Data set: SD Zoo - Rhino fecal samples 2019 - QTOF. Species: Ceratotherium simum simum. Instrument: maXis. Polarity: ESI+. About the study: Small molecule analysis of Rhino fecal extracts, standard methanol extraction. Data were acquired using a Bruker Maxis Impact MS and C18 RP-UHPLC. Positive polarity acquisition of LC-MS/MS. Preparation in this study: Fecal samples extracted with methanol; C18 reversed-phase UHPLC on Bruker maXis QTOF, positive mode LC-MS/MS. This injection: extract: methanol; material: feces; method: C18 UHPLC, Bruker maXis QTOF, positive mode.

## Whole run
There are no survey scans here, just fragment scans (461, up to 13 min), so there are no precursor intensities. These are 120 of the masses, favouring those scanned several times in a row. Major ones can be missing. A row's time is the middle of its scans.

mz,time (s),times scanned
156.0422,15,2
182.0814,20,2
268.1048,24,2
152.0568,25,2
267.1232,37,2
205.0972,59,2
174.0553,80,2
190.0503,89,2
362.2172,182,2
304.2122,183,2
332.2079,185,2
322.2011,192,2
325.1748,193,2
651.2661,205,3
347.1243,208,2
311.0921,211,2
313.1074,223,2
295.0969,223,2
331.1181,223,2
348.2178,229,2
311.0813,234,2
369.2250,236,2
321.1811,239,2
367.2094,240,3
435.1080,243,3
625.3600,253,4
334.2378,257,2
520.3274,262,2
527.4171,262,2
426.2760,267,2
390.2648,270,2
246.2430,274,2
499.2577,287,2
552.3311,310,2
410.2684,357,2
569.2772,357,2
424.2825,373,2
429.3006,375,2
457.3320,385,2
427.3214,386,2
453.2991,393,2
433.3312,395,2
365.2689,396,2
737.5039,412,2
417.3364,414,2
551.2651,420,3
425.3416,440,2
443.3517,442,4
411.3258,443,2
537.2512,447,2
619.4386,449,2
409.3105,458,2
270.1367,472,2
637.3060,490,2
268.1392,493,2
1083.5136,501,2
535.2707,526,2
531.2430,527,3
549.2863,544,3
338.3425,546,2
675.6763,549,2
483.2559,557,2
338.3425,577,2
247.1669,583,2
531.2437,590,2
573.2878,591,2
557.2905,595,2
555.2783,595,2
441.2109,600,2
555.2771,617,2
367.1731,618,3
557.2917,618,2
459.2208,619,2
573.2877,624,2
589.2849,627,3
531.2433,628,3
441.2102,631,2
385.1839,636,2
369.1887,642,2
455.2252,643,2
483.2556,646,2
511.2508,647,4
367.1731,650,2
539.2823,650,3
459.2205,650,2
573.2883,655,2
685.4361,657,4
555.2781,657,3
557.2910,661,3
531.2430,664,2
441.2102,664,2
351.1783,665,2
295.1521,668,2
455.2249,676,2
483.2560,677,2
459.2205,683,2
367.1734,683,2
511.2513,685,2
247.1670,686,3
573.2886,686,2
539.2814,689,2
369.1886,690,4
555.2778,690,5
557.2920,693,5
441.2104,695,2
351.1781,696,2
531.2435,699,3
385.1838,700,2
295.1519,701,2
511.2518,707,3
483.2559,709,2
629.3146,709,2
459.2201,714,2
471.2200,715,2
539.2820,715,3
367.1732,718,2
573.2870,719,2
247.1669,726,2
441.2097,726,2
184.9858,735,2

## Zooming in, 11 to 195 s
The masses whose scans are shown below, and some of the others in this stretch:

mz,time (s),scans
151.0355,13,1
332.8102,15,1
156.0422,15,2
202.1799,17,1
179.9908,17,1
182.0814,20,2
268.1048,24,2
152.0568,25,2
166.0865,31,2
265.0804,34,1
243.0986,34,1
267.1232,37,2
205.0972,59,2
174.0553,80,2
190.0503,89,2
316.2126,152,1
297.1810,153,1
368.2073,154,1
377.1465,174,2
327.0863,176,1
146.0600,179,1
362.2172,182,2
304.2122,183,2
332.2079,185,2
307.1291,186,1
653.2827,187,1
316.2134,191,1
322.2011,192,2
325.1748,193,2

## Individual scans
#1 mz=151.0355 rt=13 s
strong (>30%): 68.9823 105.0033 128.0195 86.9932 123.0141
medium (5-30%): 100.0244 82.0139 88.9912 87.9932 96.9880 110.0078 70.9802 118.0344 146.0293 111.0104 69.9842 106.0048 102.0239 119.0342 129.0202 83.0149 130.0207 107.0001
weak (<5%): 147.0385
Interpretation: Likely magnesium adduct ion: MgC5H7N2O2+. (p = 0.53)

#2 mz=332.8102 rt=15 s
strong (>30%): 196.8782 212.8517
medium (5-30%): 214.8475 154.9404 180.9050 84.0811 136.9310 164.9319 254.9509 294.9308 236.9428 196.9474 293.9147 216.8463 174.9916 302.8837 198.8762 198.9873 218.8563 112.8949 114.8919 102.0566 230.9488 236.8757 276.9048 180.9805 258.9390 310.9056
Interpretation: Likely inorganic or metal-containing ion. (p = 0.65)

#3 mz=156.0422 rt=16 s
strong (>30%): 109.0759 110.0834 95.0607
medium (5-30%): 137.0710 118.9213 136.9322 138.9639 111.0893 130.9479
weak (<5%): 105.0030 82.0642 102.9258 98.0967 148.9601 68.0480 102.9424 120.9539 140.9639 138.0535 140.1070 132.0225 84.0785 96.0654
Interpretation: Unassigned.

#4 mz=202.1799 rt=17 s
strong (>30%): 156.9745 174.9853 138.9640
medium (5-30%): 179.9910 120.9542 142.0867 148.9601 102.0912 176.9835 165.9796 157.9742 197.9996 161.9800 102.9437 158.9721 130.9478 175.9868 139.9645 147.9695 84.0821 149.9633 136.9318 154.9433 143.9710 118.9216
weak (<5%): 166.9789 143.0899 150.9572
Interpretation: The ion is C11H24NO2+. A better scan would help confirm this. Much of the strong signal is not assigned to this ion.

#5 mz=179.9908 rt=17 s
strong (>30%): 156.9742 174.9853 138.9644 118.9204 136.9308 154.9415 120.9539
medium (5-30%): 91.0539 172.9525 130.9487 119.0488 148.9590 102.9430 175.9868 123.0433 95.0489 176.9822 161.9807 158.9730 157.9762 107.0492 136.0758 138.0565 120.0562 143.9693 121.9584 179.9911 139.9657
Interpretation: Likely inorganic or metal-containing ion. (p = 0.80)

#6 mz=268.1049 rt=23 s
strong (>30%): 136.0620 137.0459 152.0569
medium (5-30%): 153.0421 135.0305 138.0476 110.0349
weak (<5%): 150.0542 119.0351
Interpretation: Tentatively Adenosine, Nc1ncnc2c1ncn2C1OC(CO)C(O)C1O (C10H13N5O4, [M+H]+). (p = 0.65). Class: Purine nucleosides.
Peak assignments: m/z 110.0349 C4H4N3O+ | m/z 135.0305 C5H3N4O+ | m/z 136.0620 C5H6N5+ | m/z 150.0542 C8H8NO2+ | m/z 152.0569 C5H6N5O+ | m/z 153.0421 C7H7NO3+•
Ranked candidates for C10H13N5O4 [M+H]+: Adenosine, Nc1ncnc2c1ncn2C1OC(CO)C(O)C1O (0.65) | 2'-Deoxyguanosine, N=c1nc(O)c2ncn(C3CC(O)C(CO)O3)c2[nH]1 (0.03) | other (0.32)

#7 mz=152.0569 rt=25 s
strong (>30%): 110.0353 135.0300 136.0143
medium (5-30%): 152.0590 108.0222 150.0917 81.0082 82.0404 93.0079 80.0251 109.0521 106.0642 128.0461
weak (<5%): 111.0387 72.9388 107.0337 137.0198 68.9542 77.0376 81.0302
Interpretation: The ion is C5H6N5O+. (p = 0.98). Class: Imidazopyrimidines. A better scan would help confirm this.
Peak assignments: m/z 80.0251 C3H2N3+ loss of C2H4N2O | m/z 81.0082 C3HN2O+ loss of C2H5N3 | m/z 82.0404 C3H4N3+ loss of C2H2N2O | m/z 93.0079 C4HN2O+ loss of CH5N3 | m/z 110.0353 C4H4N3O+ loss of CH2N2 | m/z 135.0300 C5H3N4O+ loss of NH3

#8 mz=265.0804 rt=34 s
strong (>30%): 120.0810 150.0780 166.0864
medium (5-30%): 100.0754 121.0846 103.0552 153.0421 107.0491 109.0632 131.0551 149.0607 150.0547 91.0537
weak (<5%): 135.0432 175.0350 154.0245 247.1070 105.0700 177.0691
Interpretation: Tentatively 5-Methyl-3-deoxyuridine, Cc1cn(C2OC(CO)CC2O)c(=O)[nH]c1=O or a related isomer (C10H14N2O5, [M+Na]+). (p = 0.70). Class: Pyrimidine nucleosides. This ion alone may not settle the call.
Peak assignments: m/z 91.0537 C7H7+ | m/z 100.0754 C5H10NO+ | m/z 103.0552 C8H7+ | m/z 105.0700 C8H9+ | m/z 107.0491 C7H7O+ | m/z 109.0632 C5H10NaO+ | m/z 120.0810 C8H10N+ | m/z 135.0432 C8H7O2+ | m/z 149.0607 C9H9O2+ | m/z 150.0547 C8H8NO2+ | m/z 150.0780 C8H10N2O+• | m/z 166.0864 C9H12NO2+ loss of CH2NNaO3 | m/z 175.0350 C5H7N2O5+ loss of C5H7Na

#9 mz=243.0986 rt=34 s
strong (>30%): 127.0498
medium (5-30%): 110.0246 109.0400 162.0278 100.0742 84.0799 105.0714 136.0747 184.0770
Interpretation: Appears at about the same time as scan 8, and the two masses fit one molecule, C10H14N2O5, as [M+Na]+ there and [M+H]+ here. Likely 5-Methyl-3-deoxyuridine, Cc1cn(C2OC(CO)CC2O)c(=O)[nH]c1=O or a close isomer (C10H14N2O5, [M+H]+). (p = 0.74). Class: Pyrimidine nucleosides.
Peak assignments: m/z 84.0799 C5H10N+ | m/z 109.0400 C5H5N2O+ | m/z 110.0246 C5H4NO2+ | m/z 127.0498 C5H7N2O2+

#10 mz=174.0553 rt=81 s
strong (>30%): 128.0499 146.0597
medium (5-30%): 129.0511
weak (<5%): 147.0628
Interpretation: Tentatively 2-quinolinecarboxylic acid, O=C(O)c1ccc2ccccc2n1 (C10H7NO2, [M+H]+). (p = 0.64).
Peak assignments: m/z 128.0499 C9H6N+ loss of CH2O2 | m/z 146.0597 C9H8NO+ loss of CO
Ranked candidates for C10H7NO2 [M+H]+: 2-quinolinecarboxylic acid, O=C(O)c1ccc2ccccc2n1 (0.64) | other (0.36)

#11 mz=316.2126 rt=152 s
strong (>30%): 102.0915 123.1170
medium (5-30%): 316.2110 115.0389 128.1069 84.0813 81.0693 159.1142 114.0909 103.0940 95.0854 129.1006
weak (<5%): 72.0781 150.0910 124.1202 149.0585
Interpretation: C16H30NO5+; most likely C16H29NO5 as [M+H]+. No structure assigned. (p = 0.89). Class: Fatty Acyls.
Peak assignments: m/z 81.0693 C6H9+ | m/z 84.0813 C5H10N+ | m/z 95.0854 C7H11+ | m/z 102.0915 C5H12NO+ | m/z 114.0909 C6H12NO+ | m/z 115.0389 C5H7O3+ | m/z 123.1170 C9H15+ | m/z 128.1069 C7H14NO+ | m/z 150.0910 C9H12NO+ | m/z 316.2110 C16H30NO5+ precursor
Ranked candidates for C16H29NO5 [M+H]+: COC(=O)CCC(=O)OCCN1C(C)(C)CC(O)CC1(C)C (0.11) | CC1(C)CC(OC(=O)CCCC(=O)O)CC(C)(C)N1CCO (in silico) (0.03) | COC(=O)CCC(=O)OC1CC(C)(C)N(CCO)C(C)(C)C1 (in silico) (0.03) | other (0.83)

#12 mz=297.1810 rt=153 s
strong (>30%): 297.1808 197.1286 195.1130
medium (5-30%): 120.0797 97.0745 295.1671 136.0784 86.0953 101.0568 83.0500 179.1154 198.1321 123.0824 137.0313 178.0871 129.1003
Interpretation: The ion is C15H25N2O4+. A better scan would help confirm this. (p = 0.95).
Peak assignments: m/z 83.0500 C5H7O+ | m/z 178.0871 C10H12NO2+ | m/z 197.1286 C10H17N2O2+ | m/z 297.1808 C15H25N2O4+ precursor

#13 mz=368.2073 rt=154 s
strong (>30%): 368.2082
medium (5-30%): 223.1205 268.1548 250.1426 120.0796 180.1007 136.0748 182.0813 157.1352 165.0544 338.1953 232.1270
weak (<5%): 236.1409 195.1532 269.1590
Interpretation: Precursor loses CH2O to 338.1953. Candidate ion formulas, none certain: C19H30NO6+ 0.43.

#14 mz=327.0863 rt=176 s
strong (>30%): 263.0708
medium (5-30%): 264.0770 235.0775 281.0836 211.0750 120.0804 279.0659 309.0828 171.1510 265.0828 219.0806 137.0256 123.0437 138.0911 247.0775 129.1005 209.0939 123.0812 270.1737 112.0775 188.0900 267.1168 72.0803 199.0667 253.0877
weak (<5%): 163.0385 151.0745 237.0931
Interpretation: C18H15O6+; most likely C18H14O6 as [M+H]+. No structure assigned. A better scan would help confirm this. (p = 0.77).
Peak assignments: m/z 163.0385 C9H7O3+ | m/z 211.0750 C14H11O2+ | m/z 219.0806 C16H11O+ | m/z 263.0708 C17H11O3+ loss of CH2O2 + H2O | m/z 279.0659 C17H11O4+ loss of CH4O2
Ranked candidates for C18H14O6 [M+H]+: Fluostatin B, CC1C(=O)c2cc(O)c3c(c2C(O)C1O)C(=O)c1cccc(O)c1-3 (0.19) | Cc1cc(C2CC(O)C(=O)O2)c2c(=O)c3c(O)cccc3oc2c1 (0.03) | other (0.78)

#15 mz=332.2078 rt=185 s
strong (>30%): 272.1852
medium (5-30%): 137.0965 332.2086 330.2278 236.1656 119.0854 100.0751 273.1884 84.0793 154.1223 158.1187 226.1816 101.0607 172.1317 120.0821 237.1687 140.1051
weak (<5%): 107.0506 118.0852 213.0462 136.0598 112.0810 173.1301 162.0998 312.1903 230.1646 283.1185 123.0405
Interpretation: Tentative composition C16H30NO6+. A better scan would help confirm this. (p = 0.84).
Peak assignments: m/z 100.0751 C5H10NO+ | m/z 101.0607 C5H9O2+ | m/z 119.0854 C9H11+ | m/z 137.0965 C9H13O+ | m/z 154.1223 C9H16NO+ | m/z 226.1816 C13H24NO2+ | m/z 236.1656 C14H22NO2+ | m/z 272.1852 C14H26NO4+ loss of C2H4O2 | m/z 332.2086 C16H30NO6+ precursor

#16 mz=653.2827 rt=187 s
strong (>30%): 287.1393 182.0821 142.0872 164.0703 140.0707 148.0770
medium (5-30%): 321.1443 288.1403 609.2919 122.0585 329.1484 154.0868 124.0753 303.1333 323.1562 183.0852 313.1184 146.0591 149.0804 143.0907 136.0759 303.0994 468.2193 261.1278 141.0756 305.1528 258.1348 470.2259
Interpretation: Tentative composition C33H41N4O10+. (p = 0.52).
Peak assignments: m/z 122.0585 C5H6N4+• | m/z 124.0753 C7H10NO+ | m/z 136.0759 C8H10NO+ | m/z 140.0707 C7H10NO2+ | m/z 142.0872 C7H12NO2+ | m/z 146.0591 C7H6N4+• | m/z 154.0868 C8H12NO2+ | m/z 164.0703 C9H10NO2+ | m/z 182.0821 C9H12NO3+ | m/z 258.1348 C12H20NO5+ | m/z 261.1278 C19H17O+ | m/z 287.1393 C16H19N2O3+ | m/z 303.0994 C15H15N2O5+ | m/z 303.1333 C16H19N2O4+ | m/z 305.1528 C21H21O2+ | m/z 313.1184 C17H17N2O4+ | m/z 321.1443 C16H21N2O5+ | m/z 329.1484 C18H21N2O4+ | m/z 468.2193 C30H30NO4+ | m/z 609.2919 C32H41N4O8+ loss of CO2

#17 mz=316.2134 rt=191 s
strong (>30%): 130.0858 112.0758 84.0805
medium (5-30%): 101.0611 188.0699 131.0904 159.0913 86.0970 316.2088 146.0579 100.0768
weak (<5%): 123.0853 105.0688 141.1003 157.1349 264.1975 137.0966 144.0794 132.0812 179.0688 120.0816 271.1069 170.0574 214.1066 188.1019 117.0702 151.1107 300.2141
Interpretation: Tentative composition C16H30NO5+. (p = 0.82).
Peak assignments: m/z 84.0805 C5H10N+ | m/z 86.0970 C5H12N+ | m/z 112.0758 C6H10NO+ | m/z 130.0858 C6H12NO2+ | m/z 316.2088 C16H30NO5+ precursor

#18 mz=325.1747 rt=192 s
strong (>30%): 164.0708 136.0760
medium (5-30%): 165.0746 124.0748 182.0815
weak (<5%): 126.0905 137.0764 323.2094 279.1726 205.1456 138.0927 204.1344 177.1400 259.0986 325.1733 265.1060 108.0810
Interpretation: Tentative composition C16H25N2O5+. A better scan would help confirm this. (p = 0.79).
Peak assignments: m/z 124.0748 C7H10NO+ | m/z 126.0905 C7H12NO+ | m/z 136.0760 C8H10NO+ | m/z 164.0708 C9H10NO2+ | m/z 182.0815 C9H12NO3+ | m/z 325.1733 C16H25N2O5+ precursor

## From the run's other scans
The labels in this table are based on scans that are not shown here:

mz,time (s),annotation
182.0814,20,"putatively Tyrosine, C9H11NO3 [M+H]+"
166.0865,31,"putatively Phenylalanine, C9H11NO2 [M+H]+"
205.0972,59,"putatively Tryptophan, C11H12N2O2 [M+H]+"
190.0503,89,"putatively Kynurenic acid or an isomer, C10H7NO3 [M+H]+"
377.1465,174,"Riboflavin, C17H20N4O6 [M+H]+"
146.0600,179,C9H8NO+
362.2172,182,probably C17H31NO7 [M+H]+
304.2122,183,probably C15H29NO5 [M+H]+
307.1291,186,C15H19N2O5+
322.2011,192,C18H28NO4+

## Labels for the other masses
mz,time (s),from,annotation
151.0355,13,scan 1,probably a magnesium adduct ion
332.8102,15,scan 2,probably an inorganic or metal-containing ion
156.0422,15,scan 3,not assigned
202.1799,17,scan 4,probably C11H24NO2+ (the spectrum may be mixed)
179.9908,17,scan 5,probably an inorganic or metal-containing ion
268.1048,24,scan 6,"tentatively Adenosine, C10H13N5O4 [M+H]+"
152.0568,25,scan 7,probably C5H6N5O+
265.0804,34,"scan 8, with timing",probably [M+Na]+ of the molecule that gives 243.0986 (likely 5-Methyl-3-deoxyuridine or an isomer)
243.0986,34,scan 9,"likely 5-Methyl-3-deoxyuridine or an isomer, C10H14N2O5 [M+H]+"
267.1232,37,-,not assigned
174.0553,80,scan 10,"tentatively 2-quinolinecarboxylic acid, C10H7NO2 [M+H]+"
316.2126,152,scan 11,probably C16H29NO5 [M+H]+
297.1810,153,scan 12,probably C15H25N2O4+
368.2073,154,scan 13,not assigned
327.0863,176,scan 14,probably C18H14O6 [M+H]+
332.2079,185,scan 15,tentatively C16H30NO6+
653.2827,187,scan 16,tentatively C33H41N4O10+
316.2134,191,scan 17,tentatively C16H30NO5+
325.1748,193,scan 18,tentatively C16H25N2O5+

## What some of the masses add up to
- At 34 s, 2 masses probably come from one molecule, likely 5-Methyl-3-deoxyuridine or an isomer (C10H14N2O5): 243.0986 [M+H]+ and 265.0804 [M+Na]+.